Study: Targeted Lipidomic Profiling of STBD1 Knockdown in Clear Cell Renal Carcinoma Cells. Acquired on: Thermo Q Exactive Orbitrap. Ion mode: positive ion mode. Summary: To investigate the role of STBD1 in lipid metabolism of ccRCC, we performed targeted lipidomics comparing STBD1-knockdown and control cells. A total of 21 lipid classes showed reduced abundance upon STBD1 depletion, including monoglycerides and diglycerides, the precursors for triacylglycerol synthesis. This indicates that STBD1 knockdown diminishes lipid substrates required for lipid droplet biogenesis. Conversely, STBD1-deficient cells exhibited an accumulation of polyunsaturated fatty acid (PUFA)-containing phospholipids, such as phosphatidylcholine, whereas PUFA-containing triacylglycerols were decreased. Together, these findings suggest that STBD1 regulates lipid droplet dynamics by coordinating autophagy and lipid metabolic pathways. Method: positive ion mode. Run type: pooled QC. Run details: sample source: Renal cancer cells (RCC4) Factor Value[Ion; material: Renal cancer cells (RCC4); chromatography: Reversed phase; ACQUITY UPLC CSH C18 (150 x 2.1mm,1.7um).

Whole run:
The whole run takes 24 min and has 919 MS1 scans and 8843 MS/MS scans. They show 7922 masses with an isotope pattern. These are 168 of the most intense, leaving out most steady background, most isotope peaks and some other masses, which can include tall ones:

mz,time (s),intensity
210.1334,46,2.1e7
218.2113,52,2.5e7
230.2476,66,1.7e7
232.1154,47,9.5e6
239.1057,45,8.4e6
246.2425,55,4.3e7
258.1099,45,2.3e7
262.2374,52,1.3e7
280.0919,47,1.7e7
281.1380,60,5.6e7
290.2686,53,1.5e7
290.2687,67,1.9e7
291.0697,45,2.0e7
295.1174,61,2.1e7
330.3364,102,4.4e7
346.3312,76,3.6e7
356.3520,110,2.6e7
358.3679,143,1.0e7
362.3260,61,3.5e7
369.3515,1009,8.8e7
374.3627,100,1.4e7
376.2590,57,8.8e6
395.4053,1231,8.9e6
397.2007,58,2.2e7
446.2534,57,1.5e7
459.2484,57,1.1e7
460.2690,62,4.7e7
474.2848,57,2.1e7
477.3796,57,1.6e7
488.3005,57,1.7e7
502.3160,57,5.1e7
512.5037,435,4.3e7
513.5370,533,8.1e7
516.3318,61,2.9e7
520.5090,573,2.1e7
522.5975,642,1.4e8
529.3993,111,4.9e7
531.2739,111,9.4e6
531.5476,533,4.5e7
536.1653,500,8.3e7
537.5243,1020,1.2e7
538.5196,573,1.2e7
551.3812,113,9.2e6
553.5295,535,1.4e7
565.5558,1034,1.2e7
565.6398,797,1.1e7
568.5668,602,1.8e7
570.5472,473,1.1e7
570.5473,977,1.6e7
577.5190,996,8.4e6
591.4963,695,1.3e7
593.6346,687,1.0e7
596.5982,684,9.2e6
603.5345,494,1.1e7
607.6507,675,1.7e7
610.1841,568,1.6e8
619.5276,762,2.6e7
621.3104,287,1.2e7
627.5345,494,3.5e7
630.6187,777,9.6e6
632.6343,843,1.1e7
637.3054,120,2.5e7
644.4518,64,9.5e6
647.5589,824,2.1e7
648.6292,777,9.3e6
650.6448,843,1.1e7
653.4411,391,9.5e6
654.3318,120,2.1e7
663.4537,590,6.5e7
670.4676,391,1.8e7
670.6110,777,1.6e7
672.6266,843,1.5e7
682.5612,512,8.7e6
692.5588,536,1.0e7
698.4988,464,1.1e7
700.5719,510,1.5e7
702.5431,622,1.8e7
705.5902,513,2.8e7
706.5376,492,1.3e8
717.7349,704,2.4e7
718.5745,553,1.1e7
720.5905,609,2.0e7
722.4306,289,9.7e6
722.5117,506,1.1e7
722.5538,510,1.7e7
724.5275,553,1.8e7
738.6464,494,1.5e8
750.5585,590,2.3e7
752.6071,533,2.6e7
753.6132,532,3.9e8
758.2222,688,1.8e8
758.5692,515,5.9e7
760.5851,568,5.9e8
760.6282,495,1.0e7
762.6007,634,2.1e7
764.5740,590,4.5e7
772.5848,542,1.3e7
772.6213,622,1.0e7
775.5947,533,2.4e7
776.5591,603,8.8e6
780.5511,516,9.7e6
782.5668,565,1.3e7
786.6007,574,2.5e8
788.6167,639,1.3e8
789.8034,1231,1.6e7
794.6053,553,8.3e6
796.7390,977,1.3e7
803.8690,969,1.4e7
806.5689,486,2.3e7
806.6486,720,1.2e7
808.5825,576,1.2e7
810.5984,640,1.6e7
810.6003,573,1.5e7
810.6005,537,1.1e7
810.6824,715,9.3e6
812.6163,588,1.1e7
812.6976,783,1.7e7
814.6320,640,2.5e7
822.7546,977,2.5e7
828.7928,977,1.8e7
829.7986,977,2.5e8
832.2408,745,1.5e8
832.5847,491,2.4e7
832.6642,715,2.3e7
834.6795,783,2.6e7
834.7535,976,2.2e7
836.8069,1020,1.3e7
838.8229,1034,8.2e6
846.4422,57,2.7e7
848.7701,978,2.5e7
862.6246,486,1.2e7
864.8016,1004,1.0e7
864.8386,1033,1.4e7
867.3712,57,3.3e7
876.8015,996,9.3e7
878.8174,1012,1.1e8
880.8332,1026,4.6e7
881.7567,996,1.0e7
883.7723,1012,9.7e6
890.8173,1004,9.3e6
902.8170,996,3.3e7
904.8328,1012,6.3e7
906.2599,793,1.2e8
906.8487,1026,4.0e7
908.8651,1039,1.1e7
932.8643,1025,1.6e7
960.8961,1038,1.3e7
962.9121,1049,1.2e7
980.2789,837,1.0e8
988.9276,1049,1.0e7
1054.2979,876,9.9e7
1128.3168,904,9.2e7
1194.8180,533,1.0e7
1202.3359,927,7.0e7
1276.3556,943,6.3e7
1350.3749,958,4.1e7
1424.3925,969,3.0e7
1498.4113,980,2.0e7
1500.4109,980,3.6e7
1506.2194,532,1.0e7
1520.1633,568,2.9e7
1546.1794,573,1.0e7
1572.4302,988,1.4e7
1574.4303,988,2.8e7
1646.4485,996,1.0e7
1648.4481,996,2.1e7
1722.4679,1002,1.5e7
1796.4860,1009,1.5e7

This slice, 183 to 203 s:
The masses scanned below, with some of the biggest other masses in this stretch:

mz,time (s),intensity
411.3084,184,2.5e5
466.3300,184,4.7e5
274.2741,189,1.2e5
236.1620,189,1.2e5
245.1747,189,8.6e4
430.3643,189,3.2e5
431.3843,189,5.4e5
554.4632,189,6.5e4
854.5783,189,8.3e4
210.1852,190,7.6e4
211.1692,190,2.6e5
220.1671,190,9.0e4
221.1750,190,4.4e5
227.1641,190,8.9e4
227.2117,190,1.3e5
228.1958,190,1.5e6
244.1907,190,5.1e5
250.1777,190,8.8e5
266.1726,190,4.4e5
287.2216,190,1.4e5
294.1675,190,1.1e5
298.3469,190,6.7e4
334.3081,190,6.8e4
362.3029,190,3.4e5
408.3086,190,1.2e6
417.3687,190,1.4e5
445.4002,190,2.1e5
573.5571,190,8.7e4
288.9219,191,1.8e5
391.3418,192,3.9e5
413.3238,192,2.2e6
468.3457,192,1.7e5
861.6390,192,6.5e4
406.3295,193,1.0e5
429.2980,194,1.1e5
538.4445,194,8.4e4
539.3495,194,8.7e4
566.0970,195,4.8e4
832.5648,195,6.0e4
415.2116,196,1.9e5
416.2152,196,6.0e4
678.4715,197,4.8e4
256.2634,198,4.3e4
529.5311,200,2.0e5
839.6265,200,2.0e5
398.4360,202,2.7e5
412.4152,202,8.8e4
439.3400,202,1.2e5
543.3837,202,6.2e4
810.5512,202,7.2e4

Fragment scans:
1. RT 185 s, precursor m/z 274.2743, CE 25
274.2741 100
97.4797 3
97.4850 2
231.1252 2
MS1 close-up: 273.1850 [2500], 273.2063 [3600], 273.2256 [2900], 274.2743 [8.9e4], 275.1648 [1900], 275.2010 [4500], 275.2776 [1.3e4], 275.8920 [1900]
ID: Ion formula probably C16H36NO2+. A better scan would help confirm this.

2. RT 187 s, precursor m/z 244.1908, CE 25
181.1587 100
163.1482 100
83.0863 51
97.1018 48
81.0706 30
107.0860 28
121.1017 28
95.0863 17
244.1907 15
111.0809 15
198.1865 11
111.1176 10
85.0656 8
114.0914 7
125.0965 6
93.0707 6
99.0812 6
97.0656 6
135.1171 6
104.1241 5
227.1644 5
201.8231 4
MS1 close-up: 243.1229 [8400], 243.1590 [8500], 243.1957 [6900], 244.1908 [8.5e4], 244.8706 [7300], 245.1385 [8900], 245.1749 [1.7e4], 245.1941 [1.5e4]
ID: The ion is C13H26NO3+.
Peak formulas, by exact mass:
- 81.0706 C6H9+
- 83.0863 C6H11+
- 85.0656 C5H9O+
- 93.0707 C7H9+
- 95.0863 C7H11+
- 97.0656 C6H9O+
- 97.1018 C7H13+
- 99.0812 C6H11O+
- 107.0860 C8H11+
- 111.0809 C7H11O+
- 111.1176 C8H15+
- 114.0914 C6H12NO+
- 121.1017 C9H13+
- 125.0965 C8H13O+
- 135.1171 C10H15+
- 163.1482 C12H19+
- 181.1587 C12H21O+ (CH5NO2 lost)
- 198.1865 C12H24NO+ (CH2O2 lost)
- 227.1644 C13H23O3+ (NH3 lost)
- 244.1907 C13H26NO3+ (precursor)

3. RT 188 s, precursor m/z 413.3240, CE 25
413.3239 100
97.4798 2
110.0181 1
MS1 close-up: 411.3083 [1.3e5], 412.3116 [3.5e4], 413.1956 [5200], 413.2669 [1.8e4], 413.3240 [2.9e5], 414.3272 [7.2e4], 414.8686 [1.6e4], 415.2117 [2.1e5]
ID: Ion formula probably C22H46NaO5+. Another ion of the same compound would help confirm this.

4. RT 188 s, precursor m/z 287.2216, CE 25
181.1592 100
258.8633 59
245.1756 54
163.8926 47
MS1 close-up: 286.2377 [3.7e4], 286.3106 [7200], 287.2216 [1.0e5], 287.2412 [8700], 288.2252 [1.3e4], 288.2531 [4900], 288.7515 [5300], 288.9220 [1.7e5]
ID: The ion is C16H31O4+.
Peak formulas, by exact mass:
- 181.1592 C12H21O+
- 245.1756 C13H25O4+ (C3H6 lost)

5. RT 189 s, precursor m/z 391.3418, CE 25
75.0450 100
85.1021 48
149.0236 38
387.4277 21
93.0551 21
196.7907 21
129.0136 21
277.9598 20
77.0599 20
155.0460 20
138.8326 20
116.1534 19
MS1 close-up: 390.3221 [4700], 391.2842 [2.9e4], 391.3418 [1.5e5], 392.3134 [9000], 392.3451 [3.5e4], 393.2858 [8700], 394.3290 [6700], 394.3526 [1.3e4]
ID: Comes out with scan 3, and the two masses fit one molecule, C22H46O5, as [M+Na]+ there and [M+H]+ here. The ion is then C22H47O5+.
Peak formulas, by exact mass:
- 75.0450 C3H7O2+
- 77.0599 C3H9O2+
- 85.1021 C6H13+
- 93.0551 C3H9O3+
Possible structures for C22H46O5 [M+H]+ (probability):
- 3-(2-butoxy-3-dodecoxypropoxy)propane-1,2-diol, CCCCCCCCCCCCOCC(COCC(O)CO)OCCCC 9%
- 1-(2-hydroxy-3-octoxypropoxy)-3-octoxypropan-2-ol, CCCCCCCCOCC(O)COCC(O)COCCCCCCCC 8%
- 3-(3-hexadecoxy-2-hydroxypropoxy)propane-1,2-diol, CCCCCCCCCCCCCCCCOCC(O)COCC(O)CO 8%
- 2-butoxy-3-(3-dodecoxy-2-hydroxypropoxy)propan-1-ol, CCCCCCCCCCCCOCC(O)COCC(CO)OCCCC 6%
- 3-(1-butoxy-3-dodecoxypropan-2-yl)oxypropane-1,2-diol, CCCCCCCCCCCCOCC(COCCCC)OCC(O)CO 4%
- not listed 65%

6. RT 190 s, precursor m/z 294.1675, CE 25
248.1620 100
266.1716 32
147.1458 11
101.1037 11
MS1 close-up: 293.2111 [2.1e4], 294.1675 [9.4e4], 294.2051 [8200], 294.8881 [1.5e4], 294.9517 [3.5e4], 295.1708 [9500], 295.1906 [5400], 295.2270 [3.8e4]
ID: The ion is C14H25NNaO4+. Another ion of the same compound would help confirm this.

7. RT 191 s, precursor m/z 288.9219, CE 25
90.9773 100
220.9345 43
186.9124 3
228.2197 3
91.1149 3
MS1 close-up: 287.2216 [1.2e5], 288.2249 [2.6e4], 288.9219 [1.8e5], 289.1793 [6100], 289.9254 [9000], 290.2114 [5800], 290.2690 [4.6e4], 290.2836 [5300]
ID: Reads as inorganic or metal-containing ion.

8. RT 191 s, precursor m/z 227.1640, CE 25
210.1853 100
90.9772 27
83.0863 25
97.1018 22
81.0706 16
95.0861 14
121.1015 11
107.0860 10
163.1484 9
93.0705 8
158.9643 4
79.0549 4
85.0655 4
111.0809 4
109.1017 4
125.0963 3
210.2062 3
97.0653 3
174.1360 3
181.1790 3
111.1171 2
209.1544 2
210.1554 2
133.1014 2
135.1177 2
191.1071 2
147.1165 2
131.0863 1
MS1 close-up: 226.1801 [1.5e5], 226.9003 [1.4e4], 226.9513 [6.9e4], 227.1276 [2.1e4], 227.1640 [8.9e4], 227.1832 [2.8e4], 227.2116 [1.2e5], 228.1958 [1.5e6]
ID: Elutes with scan 2, and the two masses fit one molecule, C13H25NO3, as [M+H]+ there and [M+H-NH3]+ here. That would make the ion C13H23O3+.

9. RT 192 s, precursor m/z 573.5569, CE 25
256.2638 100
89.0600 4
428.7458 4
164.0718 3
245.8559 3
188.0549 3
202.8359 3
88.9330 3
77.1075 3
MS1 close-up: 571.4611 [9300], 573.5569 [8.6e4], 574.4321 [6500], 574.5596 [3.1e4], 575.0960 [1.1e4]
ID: Candidate ion formulas, none certain: C34H73N2O4+, score 0.87.

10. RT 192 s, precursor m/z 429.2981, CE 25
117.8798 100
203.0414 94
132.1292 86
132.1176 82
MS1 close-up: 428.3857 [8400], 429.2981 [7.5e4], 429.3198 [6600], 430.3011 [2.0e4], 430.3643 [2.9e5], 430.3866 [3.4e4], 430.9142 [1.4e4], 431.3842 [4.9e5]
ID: Appears at about the same time as scan 3, and the two masses fit one molecule, C22H46O5, as [M+Na]+ there and [M+K]+ here. The ion is then C22H46KO5+.

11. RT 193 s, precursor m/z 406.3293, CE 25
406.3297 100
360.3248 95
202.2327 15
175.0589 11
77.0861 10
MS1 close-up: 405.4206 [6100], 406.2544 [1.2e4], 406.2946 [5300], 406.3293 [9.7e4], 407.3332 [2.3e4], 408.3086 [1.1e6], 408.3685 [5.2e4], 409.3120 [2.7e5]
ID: The ion is C23H45NNaO3+.
Peak formulas, by exact mass:
- 360.3248 C22H43NNaO+ (CH2O2 lost)
- 406.3297 C23H45NNaO3+ (precursor)
Possible structures for C23H45NO3 [M+Na]+ (probability):
- Serinolamide A, CCCCCCCCCCCCCC=CCCC(=O)N(C)C(CO)COC 26%
- 11-(dodecanoylamino)undecanoic acid, CCCCCCCCCCCC(=O)NCCCCCCCCCCC(=O)O 3%
- not listed 71%

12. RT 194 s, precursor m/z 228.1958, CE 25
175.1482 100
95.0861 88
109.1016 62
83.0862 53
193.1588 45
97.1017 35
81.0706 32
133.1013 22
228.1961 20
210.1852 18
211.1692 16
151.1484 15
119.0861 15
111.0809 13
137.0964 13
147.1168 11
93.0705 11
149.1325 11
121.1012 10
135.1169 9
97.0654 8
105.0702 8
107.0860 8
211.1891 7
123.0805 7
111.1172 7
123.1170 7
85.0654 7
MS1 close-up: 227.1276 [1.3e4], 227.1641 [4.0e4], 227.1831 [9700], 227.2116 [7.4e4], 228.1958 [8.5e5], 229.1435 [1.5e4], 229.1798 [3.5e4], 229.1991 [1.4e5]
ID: The ion is C13H26NO2+. Class: Fatty Acyls.
Peak formulas, by exact mass:
- 81.0706 C6H9+
- 83.0862 C6H11+
- 85.0654 C5H9O+
- 93.0705 C7H9+
- 95.0861 C7H11+
- 97.0654 C6H9O+
- 97.1017 C7H13+
- 105.0702 C8H9+
- 107.0860 C8H11+
- 109.1016 C8H13+
- 111.0809 C7H11O+
- 111.1172 C8H15+
- 119.0861 C9H11+
- 121.1012 C9H13+
- 123.0805 C8H11O+
- 123.1170 C9H15+
- 133.1013 C10H13+
- 135.1169 C10H15+
- 147.1168 C11H15+
- 149.1325 C11H17+
- 151.1484 C11H19+ (C2H7NO2 lost)
- 175.1482 C13H19+ (2 H2O + NH3 lost)
- 193.1588 C13H21O+ (H2O + NH3 lost)
- 210.1852 C13H24NO+ (H2O lost)
- 211.1692 C13H23O2+ (NH3 lost)
- 228.1961 C13H26NO2+ (precursor)

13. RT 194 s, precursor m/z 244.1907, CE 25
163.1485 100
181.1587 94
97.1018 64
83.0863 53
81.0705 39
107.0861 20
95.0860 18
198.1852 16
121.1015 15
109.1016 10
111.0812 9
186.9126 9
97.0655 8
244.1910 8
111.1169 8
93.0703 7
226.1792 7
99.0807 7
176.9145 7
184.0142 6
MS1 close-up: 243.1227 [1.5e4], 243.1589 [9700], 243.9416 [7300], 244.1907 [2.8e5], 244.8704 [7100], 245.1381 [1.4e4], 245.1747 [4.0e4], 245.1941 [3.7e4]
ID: The ion is C13H26NO3+.
Peak formulas, by exact mass:
- 81.0705 C6H9+
- 83.0863 C6H11+
- 93.0703 C7H9+
- 95.0860 C7H11+
- 97.0655 C6H9O+
- 97.1018 C7H13+
- 99.0807 C6H11O+
- 107.0861 C8H11+
- 109.1016 C8H13+
- 111.0812 C7H11O+
- 111.1169 C8H15+
- 121.1015 C9H13+
- 163.1485 C12H19+
- 181.1587 C12H21O+ (CH5NO2 lost)
- 198.1852 C12H24NO+ (CH2O2 lost)
- 244.1910 C13H26NO3+ (precursor)

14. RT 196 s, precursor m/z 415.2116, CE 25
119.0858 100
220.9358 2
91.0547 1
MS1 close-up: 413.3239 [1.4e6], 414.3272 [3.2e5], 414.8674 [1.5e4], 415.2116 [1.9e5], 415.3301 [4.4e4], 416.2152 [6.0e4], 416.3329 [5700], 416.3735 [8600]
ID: Ion formula probably C24H31O6+.
Peak formulas, by exact mass:
- 119.0858 C9H11+
Possible structures for C24H30O6 [M+H]+ (probability):
- CCc1ccc(C2OC3COC(c4ccc(CC)cc4)OC3C(C(O)CO)O2)cc1 34%
- Dimethyldibenzylidene sorbitol, Cc1ccc(C2OC3COC(c4ccc(C)c(C)c4)OC3C(C(O)CO)O2)cc1C 12%
- not listed 54%

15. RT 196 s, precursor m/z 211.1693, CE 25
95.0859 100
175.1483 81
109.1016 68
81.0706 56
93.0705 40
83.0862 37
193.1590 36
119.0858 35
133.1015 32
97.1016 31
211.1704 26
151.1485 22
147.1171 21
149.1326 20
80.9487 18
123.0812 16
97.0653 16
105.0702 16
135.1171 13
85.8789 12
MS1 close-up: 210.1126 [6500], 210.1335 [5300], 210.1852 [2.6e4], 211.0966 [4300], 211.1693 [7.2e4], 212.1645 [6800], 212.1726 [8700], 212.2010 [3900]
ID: Comes out with scan 12, and the two masses fit one molecule, C13H25NO2, as [M+H]+ there and [M+H-NH3]+ here. That would make the ion C13H23O2+.
Peak formulas, by exact mass:
- 81.0706 C6H9+
- 83.0862 C6H11+
- 93.0705 C7H9+
- 95.0859 C7H11+
- 97.0653 C6H9O+
- 97.1016 C7H13+
- 105.0702 C8H9+
- 109.1016 C8H13+
- 123.0812 C8H11O+ (C5H12O lost)
- 133.1015 C10H13+
- 135.1171 C10H15+ (C3H8O2 lost)
- 147.1171 C11H15+
- 149.1326 C11H17+ (C2H6O2 lost)
- 151.1485 C11H19+ (C2H4O2 lost)
- 175.1483 C13H19+ (2 H2O lost)
- 193.1590 C13H21O+ (H2O lost)
- 211.1704 C13H23O2+ (precursor)

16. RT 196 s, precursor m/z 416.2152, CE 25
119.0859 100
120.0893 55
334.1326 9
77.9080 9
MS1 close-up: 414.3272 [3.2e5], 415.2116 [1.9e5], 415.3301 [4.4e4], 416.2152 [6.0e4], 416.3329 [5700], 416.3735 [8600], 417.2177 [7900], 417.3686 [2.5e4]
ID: Ion formula probably C24H31O6+. The selected precursor is its M+1 isotope peak.

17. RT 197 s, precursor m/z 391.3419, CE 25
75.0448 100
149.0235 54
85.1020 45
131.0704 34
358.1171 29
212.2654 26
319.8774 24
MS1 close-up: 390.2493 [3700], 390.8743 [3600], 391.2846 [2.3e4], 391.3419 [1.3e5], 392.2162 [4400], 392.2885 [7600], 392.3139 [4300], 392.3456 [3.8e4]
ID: Appears at about the same time as scan 3, and together they fit one molecule, C22H46O5, as [M+Na]+ there and [M+H]+ here. That would make the ion C22H47O5+.
Peak formulas, by exact mass:
- 75.0448 C3H7O2+
- 85.1020 C6H13+
- 131.0704 C6H11O3+
Possible structures for C22H46O5 [M+H]+ (probability):
- CC(C)CCCC(C)CCCC(C)CCCOCC(O)COCC(O)CO 22%
- 3-(3-hexadecoxy-2-hydroxypropoxy)propane-1,2-diol, CCCCCCCCCCCCCCCCOCC(O)COCC(O)CO 16%
- CCCCC(CC)COCC(O)COCC(O)COCC(CC)CCCC 7%
- 1-(2-hydroxy-3-octoxypropoxy)-3-octoxypropan-2-ol, CCCCCCCCOCC(O)COCC(O)COCCCCCCCC 3%
- not listed 52%

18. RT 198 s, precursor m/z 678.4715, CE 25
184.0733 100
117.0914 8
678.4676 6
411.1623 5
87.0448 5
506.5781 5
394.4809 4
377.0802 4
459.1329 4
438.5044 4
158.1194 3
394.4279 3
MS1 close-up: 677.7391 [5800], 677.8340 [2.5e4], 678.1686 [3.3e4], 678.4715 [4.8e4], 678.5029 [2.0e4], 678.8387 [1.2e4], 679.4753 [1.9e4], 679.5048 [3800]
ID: Small ions: 117.0914 C6H13O2+. Candidate ion formulas, none certain: C35H69NO9P+, score 0.40. The spectrum may be mixed.

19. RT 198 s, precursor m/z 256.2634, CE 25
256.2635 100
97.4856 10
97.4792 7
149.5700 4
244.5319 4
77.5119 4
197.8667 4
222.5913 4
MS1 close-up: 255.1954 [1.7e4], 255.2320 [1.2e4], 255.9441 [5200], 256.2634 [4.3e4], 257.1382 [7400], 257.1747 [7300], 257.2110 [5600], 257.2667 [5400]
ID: Ion formula probably C16H34NO+. A better scan would help confirm this.

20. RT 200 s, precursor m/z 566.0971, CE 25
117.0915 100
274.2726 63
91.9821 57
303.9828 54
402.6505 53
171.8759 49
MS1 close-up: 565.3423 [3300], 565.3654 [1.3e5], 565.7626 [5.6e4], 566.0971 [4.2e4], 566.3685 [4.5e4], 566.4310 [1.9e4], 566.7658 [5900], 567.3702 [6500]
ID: Reads as inorganic or metal-containing ion. The spectrum may be mixed.

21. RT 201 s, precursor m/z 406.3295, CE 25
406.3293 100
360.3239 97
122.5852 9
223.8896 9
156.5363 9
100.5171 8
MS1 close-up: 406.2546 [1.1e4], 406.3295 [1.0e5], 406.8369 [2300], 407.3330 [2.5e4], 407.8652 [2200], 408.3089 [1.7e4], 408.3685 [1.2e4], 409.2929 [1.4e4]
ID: Ion formula probably C23H45NNaO3+. A better scan would help confirm this.

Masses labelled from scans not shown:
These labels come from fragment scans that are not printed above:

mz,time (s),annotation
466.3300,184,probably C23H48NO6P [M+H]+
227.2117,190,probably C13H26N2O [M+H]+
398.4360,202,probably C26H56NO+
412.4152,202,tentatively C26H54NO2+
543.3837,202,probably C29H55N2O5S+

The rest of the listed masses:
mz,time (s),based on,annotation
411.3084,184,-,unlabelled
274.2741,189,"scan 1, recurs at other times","tentatively C16H36NO2+ (perhaps background, or a peak's tail)"
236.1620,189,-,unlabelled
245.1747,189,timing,probably an in-source fragment of the molecule that gives 287.2216 (C16H31O4+)
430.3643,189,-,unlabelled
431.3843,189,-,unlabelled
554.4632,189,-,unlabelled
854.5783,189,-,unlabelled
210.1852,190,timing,probably [M+H-NH3]+ of the molecule that gives 227.2117 (C13H26N2O)
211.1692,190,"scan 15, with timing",probably [M+H-NH3]+ of the molecule that gives 228.1958 (C13H25NO2)
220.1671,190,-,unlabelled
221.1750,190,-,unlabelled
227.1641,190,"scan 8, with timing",probably [M+H-NH3]+ of the molecule that gives 244.1907 (C13H25NO3)
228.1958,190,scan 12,"C13H26NO2+, which with 250.1777 and 211.1692 fits [M+H]+ of C13H25NO2"
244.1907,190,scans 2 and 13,"C13H26NO3+, which with 266.1726 and 227.1641 fits [M+H]+ of C13H25NO3"
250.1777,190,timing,probably [M+Na]+ of the molecule that gives 228.1958 (C13H25NO2)
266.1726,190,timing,probably [M+Na]+ of the molecule that gives 244.1907 (C13H25NO3)
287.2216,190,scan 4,C16H31O4+
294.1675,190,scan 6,probably C14H25NNaO4+
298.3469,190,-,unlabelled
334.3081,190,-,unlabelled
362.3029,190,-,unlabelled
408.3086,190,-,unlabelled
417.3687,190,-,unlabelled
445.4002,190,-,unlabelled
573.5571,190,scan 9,unlabelled
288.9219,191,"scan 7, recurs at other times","probably an inorganic or metal-containing ion (perhaps background, or a peak's tail)"
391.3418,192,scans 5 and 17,probably C22H46O5 [M+H]+
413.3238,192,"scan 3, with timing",probably [M+Na]+ of the molecule that gives 391.3418 (C22H46O5)
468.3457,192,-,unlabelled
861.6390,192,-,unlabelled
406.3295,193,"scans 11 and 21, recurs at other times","C23H45NNaO3+ (perhaps background, or a peak's tail)"
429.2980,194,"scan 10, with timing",probably [M+K]+ of the molecule that gives 391.3418 (C22H46O5)
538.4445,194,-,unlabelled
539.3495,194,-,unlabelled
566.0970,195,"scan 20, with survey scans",probably an isotope peak of 565.7623
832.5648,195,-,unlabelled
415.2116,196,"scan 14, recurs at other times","tentatively C24H31O6+ (perhaps background, or a peak's tail)"
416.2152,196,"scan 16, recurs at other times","perhaps an isotope peak of C24H31O6+ (perhaps background, or a peak's tail)"
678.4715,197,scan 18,unlabelled
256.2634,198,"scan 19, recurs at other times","tentatively C16H34NO+ (perhaps background, or a peak's tail)"
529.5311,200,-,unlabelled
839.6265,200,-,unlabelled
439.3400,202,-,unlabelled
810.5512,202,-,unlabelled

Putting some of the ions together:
- At 190 s, 2 masses probably come from one molecule, C13H26N2O: 227.2117 [M+H]+ and 210.1852 [M+H-NH3]+.
- At 190 s, 3 masses probably come from one molecule, C13H25NO2: 228.1958 [M+H]+, 250.1777 [M+Na]+ and 211.1692 [M+H-NH3]+.
- At 190 s, 3 masses probably come from one molecule, C13H25NO3: 244.1907 [M+H]+, 266.1726 [M+Na]+ and 227.1641 [M+H-NH3]+.
- At 192 s, 3 masses probably come from one molecule, C22H46O5: 391.3418 [M+H]+, 413.3238 [M+Na]+ and 429.2980 [M+K]+.